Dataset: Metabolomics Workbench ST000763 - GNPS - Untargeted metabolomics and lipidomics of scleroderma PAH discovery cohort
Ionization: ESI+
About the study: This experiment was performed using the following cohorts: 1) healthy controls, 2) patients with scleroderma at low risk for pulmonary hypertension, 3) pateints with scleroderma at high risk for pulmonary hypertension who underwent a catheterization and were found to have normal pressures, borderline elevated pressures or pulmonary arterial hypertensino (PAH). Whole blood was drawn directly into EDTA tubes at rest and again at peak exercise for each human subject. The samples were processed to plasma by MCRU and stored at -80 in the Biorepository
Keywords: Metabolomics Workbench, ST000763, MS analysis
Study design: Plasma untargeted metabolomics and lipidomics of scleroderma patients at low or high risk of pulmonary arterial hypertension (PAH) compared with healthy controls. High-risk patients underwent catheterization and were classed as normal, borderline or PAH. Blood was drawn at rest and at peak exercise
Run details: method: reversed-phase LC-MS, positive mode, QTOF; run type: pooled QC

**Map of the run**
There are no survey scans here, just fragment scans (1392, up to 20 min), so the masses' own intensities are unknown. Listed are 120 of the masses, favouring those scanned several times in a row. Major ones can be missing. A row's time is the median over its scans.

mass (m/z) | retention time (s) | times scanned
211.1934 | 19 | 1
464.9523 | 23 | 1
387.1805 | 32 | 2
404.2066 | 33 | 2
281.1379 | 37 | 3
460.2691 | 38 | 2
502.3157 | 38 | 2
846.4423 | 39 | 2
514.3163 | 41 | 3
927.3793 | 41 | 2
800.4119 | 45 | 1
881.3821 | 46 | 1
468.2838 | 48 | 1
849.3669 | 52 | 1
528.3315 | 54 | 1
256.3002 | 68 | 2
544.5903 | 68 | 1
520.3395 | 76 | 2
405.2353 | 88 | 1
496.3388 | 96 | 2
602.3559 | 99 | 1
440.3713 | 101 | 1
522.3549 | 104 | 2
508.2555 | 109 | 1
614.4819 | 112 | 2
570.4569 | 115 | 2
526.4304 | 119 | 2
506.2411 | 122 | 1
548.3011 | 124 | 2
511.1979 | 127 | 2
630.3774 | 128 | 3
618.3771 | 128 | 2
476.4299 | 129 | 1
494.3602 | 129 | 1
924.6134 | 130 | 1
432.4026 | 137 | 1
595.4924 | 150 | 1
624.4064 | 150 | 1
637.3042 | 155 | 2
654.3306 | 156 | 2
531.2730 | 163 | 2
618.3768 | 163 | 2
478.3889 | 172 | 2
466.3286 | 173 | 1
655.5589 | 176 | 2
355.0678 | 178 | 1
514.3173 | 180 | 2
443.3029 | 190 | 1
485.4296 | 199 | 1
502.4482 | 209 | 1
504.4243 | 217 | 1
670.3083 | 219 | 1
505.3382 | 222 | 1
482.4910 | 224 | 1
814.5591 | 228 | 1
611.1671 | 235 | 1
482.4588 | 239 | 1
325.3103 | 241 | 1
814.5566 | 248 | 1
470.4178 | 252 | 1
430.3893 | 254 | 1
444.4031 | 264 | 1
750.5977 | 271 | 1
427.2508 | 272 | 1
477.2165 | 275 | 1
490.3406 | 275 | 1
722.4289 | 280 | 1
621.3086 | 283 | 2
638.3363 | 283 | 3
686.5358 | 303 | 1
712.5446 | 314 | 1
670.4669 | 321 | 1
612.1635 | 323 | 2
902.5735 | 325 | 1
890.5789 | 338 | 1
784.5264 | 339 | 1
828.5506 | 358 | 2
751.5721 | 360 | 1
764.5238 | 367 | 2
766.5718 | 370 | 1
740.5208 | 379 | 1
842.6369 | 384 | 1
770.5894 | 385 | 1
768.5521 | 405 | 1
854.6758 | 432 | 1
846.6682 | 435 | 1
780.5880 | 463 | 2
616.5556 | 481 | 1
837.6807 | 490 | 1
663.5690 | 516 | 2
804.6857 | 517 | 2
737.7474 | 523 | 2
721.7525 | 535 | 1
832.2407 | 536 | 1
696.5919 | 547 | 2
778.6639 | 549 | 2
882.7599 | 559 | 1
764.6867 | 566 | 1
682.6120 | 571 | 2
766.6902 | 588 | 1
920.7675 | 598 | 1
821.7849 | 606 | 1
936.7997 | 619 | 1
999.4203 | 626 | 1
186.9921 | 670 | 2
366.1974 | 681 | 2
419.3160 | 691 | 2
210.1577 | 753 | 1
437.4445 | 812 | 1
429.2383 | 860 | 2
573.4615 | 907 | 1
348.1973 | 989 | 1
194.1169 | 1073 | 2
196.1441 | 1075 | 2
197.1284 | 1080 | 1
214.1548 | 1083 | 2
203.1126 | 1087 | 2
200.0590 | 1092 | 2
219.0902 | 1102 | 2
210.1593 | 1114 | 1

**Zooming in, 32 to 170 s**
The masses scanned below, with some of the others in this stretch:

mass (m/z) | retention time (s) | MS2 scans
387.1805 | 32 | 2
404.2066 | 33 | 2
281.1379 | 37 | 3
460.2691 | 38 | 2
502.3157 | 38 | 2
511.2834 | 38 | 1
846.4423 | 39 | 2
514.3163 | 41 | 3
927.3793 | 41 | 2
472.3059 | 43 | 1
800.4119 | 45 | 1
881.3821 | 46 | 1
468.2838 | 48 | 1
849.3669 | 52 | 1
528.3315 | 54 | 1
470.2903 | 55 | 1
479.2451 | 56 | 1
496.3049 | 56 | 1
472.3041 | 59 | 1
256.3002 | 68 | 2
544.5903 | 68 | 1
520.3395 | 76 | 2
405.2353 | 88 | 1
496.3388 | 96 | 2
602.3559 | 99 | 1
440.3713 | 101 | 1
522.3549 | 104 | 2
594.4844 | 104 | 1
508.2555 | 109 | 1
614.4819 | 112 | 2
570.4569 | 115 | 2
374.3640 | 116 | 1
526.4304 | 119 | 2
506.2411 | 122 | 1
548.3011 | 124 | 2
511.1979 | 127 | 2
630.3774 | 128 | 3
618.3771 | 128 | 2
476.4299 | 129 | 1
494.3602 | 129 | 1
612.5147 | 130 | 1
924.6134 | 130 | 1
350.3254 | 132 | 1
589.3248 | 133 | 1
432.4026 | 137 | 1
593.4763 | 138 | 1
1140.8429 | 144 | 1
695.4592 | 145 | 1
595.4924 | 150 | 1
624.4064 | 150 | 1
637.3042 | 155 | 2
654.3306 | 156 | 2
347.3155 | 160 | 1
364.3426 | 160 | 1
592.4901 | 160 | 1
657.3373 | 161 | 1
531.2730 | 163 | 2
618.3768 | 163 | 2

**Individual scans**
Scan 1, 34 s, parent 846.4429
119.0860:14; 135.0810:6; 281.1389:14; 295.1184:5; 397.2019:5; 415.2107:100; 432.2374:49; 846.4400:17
Small ions: 135.0810 C9H11O+, 119.0860 C9H11+.

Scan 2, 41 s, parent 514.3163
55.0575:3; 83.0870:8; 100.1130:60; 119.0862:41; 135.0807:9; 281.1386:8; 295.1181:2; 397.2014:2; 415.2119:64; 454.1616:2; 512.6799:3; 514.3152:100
Formula candidates: C30H44NO6+, score 0.42. Small ions: 135.0807 C9H11O+, 119.0862 C9H11+, 100.1130 C6H14N+.

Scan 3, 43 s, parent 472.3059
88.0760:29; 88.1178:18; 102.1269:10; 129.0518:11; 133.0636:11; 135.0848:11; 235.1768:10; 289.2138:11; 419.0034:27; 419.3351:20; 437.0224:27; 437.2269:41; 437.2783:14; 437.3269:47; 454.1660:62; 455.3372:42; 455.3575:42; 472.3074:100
Small ions: 102.1269 C6H16N+, 88.0760 C4H10NO+.

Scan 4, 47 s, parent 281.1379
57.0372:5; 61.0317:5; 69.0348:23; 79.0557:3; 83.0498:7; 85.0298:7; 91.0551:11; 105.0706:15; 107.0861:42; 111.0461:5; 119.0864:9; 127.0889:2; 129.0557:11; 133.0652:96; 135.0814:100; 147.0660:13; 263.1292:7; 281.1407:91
Neutral losses: C6H10O4 to 135.0814. Small ions: 119.0864 C9H11+, 107.0861 C8H11+, 105.0706 C8H9+, 91.0551 C7H7+, 83.0498 C5H7O+.

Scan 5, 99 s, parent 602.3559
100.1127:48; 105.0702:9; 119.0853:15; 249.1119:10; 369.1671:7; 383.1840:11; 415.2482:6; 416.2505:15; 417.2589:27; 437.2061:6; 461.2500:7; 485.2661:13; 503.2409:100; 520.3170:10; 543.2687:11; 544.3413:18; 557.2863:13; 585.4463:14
Small ions: 119.0853 C9H11+, 105.0702 C8H9+, 100.1127 C6H14N+.

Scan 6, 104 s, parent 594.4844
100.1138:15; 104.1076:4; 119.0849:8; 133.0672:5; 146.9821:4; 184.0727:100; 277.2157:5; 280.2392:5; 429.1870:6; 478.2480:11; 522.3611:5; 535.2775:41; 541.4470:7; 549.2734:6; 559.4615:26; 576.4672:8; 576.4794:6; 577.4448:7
Best ion formula, uncertain: C32H69NO6P+. (p = 0.73). Class: Glycerophospholipids.
Assigned peaks:
  104.1076: C5H14NO+
  119.0849: C9H11+
  184.0727: C5H15NO4P+
  277.2157: C18H29O2+

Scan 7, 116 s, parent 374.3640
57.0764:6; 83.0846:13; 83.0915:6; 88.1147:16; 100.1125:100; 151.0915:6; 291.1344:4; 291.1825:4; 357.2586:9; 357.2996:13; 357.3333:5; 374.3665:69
Best ion formula, uncertain: C22H48NO3+. A better scan would help confirm this. (p = 0.74).
Structure candidates for C22H44O3 [M+NH4]+, most likely first:
  Methyl 21-hydroxyheneicosanoate, COC(=O)CCCCCCCCCCCCCCCCCCCCO, p=0.08
  22-hydroxydocosanoate, O=C(O)CCCCCCCCCCCCCCCCCCCCCO, p=0.05
  not listed, p=0.87
Assigned peaks:
  83.0846: C6H11+
  100.1125: C6H14N+
  374.3665: C22H48NO3+ precursor

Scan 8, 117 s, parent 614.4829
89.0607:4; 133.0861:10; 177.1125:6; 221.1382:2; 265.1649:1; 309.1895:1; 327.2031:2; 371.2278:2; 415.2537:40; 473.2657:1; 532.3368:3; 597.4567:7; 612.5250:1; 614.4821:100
C31H68NO10+; most likely C31H64O10 as [M+NH4]+. No structure assigned. (p = 0.84).
Structure candidates for C31H64O10 [M+NH4]+, most likely first:
  CCCCCCCCCCCCCOCCOCCOCCOCCOCCOCCOCCOCCOCCO, p=0.05
  CCCCCCCC(CCCCC)OCCOCCOCCOCCOCCOCCOCCOCCOCCO, p=0.05
  CCCCCCCCCCCC(C)OCCOCCOCCOCCOCCOCCOCCOCCOCCO (in silico), p=0.03
  not listed, p=0.87
Assigned peaks:
  133.0861: C6H13O3+
  177.1125: C8H17O4+
  221.1382: C10H21O5+
  371.2278: C16H35O9+
  415.2537: C18H39O10+
  597.4567: C31H65O10+
  614.4821: C31H68NO10+ precursor

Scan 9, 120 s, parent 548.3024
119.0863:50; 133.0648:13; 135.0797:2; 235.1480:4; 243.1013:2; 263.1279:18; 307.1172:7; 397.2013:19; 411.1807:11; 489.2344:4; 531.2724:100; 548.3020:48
C33H42NO6+; most likely C33H38O6 as [M+NH4]+. No structure assigned. A better scan would help confirm this. (p = 0.74).
Assigned peaks:
  119.0863: C9H11+
  133.0648: C9H9O+
  235.1480: C18H19+
  263.1279: C15H19O4+
  307.1172: C16H19O6+
  397.2013: C24H29O5+
  411.1807: C24H27O6+
  531.2724: C33H39O6+
  548.3020: C33H42NO6+ precursor

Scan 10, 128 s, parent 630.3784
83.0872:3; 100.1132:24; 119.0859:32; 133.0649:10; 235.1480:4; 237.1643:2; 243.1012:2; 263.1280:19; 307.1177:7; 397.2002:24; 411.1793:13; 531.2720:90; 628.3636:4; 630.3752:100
Formula candidates: C39H52NO6+, score 0.36. Small ions: 119.0859 C9H11+.

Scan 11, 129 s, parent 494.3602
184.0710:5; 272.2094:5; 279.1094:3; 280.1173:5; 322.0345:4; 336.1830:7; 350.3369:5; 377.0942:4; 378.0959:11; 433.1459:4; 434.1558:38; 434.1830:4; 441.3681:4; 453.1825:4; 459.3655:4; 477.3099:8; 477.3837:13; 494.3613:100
Best ion formula, uncertain: C25H53NO6P+.

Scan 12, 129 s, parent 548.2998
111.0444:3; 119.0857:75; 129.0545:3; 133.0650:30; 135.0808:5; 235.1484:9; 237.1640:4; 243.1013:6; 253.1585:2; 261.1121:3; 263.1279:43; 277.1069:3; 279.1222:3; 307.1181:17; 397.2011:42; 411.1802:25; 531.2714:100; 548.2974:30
C33H42NO6+; most likely C33H38O6 as [M+NH4]+. No structure assigned. (p = 0.89).
Assigned peaks:
  119.0857: C9H11+
  133.0650: C9H9O+
  135.0808: C9H11O+
  235.1484: C18H19+
  237.1640: C18H21+
  243.1013: C15H15O3+
  263.1279: C15H19O4+
  307.1181: C16H19O6+
  397.2011: C24H29O5+
  411.1802: C24H27O6+
  531.2714: C33H39O6+
  548.2974: C33H42NO6+ precursor

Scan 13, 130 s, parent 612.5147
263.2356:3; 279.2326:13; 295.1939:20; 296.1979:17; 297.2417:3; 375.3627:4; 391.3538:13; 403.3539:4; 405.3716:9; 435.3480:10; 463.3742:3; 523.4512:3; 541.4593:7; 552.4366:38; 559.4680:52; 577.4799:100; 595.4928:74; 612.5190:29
C36H70NO6+; most likely C36H66O6 as [M+NH4]+. No structure assigned. (p = 0.84).
Assigned peaks:
  279.2326: C18H31O2+
  296.1979: C17H28O4+•
  405.3716: C27H49O2+
  541.4593: C36H61O3+
  552.4366: C33H60O6+•
  577.4799: C36H65O5+
  595.4928: C36H67O6+
  612.5190: C36H70NO6+ precursor

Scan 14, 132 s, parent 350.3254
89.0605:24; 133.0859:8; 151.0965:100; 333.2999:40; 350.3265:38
Tentatively 2-[2-(2-tridecoxyethoxy)ethoxy]ethanol, CCCCCCCCCCCCCOCCOCCOCCO or a related isomer (C19H40O4, [M+NH4]+). (p = 0.51). Class: Organooxygen compounds.
Assigned peaks:
  151.0965: C6H15O4+
  333.2999: C19H41O4+
  350.3265: C19H44NO4+ precursor

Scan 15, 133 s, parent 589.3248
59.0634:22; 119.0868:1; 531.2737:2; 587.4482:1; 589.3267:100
Best ion formula, uncertain: C35H45N2O6+. Another ion of the same compound would help confirm this.

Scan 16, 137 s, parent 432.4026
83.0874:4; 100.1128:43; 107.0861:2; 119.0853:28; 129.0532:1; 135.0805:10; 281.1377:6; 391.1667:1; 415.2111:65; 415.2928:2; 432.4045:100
Best ion formula, uncertain: C25H54NO4+. (p = 0.58).
Assigned peaks:
  100.1128: C6H14N+
  119.0853: C9H11+
  135.0805: C9H11O+
  432.4045: C25H54NO4+ precursor

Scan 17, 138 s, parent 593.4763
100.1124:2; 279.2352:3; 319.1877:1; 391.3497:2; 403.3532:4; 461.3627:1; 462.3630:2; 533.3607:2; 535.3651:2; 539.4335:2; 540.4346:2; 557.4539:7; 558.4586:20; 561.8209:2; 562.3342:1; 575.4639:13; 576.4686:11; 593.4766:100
The ion is C36H65O6+. A better scan would help confirm this.

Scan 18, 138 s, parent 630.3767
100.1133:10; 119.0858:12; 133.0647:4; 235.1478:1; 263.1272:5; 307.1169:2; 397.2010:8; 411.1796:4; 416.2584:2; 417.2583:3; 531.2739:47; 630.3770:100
Formula candidates: C39H52NO6+, score 0.41. Small ions: 119.0858 C9H11+.

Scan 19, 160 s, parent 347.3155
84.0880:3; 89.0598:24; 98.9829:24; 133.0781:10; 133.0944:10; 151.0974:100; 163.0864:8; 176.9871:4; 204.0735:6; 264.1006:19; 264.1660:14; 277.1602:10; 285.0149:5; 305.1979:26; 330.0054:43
Tentatively 2-[2-(2-tetradecoxyethoxy)ethoxy]ethanol, CCCCCCCCCCCCCCOCCOCCOCCO or a related isomer (C20H42O4, [M+H]+).

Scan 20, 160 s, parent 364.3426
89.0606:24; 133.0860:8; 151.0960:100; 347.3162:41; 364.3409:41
Elutes with scan 19, and together they fit one molecule, C20H42O4, as [M+H]+ there and [M+NH4]+ here. [M+NH4]+ of C20H42O4; probably 2-[2-(2-tetradecoxyethoxy)ethoxy]ethanol, CCCCCCCCCCCCCCOCCOCCOCCO or a near isomer. (p = 0.72). Class: Organooxygen compounds.
Assigned peaks:
  151.0960: C6H15O4+
  347.3162: C20H43O4+
  364.3409: C20H46NO4+ precursor

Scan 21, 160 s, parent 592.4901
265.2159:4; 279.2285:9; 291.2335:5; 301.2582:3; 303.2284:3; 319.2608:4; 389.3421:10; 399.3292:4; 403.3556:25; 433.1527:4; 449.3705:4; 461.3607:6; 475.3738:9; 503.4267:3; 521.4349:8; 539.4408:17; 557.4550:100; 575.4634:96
Formula candidates: C34H67NNaO5+, score 0.13. Neutral losses: NH3 to 575.4634, H2O + NH3 to 557.4550.

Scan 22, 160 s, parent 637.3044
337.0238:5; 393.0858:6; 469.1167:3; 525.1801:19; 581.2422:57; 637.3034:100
Best ion formula, uncertain: C33H51O8P2+. Another ion of the same compound would help confirm this. (p = 0.76).
Assigned peaks:
  337.0238: C11H15O8P2+
  393.0858: C15H23O8P2+
  469.1167: C21H27O8P2+
  525.1801: C25H35O8P2+
  581.2422: C29H43O8P2+
  637.3034: C33H51O8P2+ precursor

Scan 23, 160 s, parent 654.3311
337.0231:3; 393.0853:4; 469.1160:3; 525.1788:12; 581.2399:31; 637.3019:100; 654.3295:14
Best ion formula, uncertain: C33H54NO8P2+.

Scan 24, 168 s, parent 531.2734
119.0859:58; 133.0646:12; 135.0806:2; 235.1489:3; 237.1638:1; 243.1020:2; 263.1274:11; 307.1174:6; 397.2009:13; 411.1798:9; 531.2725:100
Formula candidates: C33H39O6+, score 0.61. Under C33H39O6+: fragment formulas: 411.1798 C24H27O6+, 397.2009 C24H29O5+, 307.1174 C16H19O6+, 263.1274 C15H19O4+, 243.1020 C15H15O3+, 235.1489 C18H19+, 133.0646 C9H9O+, 119.0859 C9H11+.

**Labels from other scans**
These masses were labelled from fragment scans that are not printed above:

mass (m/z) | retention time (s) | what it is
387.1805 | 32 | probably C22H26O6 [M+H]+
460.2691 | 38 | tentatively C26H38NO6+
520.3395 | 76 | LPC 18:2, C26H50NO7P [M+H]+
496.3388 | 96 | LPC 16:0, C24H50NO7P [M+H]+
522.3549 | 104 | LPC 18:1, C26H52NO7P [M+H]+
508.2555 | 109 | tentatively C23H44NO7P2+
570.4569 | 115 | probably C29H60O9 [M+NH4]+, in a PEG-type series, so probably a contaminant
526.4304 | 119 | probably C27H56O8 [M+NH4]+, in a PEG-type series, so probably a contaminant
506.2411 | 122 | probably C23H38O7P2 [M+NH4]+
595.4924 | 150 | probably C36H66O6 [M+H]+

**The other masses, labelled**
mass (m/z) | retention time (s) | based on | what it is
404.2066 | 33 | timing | probably [M+NH4]+ of the molecule that gives 387.1805 (C22H26O6)
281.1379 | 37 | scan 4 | unassigned
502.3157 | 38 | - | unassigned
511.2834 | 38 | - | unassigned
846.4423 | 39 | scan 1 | unassigned
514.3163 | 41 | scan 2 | unassigned
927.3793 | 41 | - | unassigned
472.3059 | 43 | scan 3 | unassigned
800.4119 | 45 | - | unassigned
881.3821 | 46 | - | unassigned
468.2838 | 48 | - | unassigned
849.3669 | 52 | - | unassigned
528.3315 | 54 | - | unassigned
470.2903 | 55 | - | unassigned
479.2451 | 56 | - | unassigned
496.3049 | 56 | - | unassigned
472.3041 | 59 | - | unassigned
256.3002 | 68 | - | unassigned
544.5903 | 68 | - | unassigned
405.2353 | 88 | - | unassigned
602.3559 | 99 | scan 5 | unassigned
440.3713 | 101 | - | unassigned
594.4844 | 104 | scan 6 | tentatively C32H69NO6P+
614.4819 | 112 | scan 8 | probably C31H64O10 [M+NH4]+, in a PEG-type series, so probably a contaminant
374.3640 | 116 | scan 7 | tentatively C22H48NO3+
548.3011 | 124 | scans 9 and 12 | probably C33H38O6 [M+NH4]+
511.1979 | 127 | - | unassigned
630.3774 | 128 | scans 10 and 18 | unassigned
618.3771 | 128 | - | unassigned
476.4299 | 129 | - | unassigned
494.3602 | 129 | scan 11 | tentatively C25H53NO6P+
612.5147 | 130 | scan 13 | probably C36H66O6 [M+NH4]+
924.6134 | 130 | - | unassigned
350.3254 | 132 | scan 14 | tentatively 2-[2-(2-tridecoxyethoxy)ethoxy]ethanol or an isomer, C19H40O4 [M+NH4]+, usually a lab contaminant
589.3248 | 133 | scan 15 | tentatively C35H45N2O6+
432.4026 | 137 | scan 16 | tentatively C25H54NO4+
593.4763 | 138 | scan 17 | probably C36H65O6+
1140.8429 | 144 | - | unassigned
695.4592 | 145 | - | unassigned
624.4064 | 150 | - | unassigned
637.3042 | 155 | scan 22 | tentatively C33H51O8P2+
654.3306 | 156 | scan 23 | tentatively C33H54NO8P2+
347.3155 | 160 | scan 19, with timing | probably [M+H]+ of the molecule that gives 364.3426 (likely 2-[2-(2-tetradecoxyethoxy)ethoxy]ethanol or an isomer), usually a lab contaminant
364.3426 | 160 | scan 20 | likely 2-[2-(2-tetradecoxyethoxy)ethoxy]ethanol or an isomer, C20H42O4 [M+NH4]+, usually a lab contaminant
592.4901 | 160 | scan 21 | unassigned
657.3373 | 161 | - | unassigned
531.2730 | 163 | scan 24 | unassigned
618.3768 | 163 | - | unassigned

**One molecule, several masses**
- At 32 s, 2 masses probably come from one molecule, C22H26O6: 387.1805 [M+H]+ and 404.2066 [M+NH4]+.
- At 160 s, 2 masses probably come from one molecule, likely 2-[2-(2-tetradecoxyethoxy)ethoxy]ethanol or an isomer (C20H42O4), usually a lab contaminant: 364.3426 [M+NH4]+ and 347.3155 [M+H]+.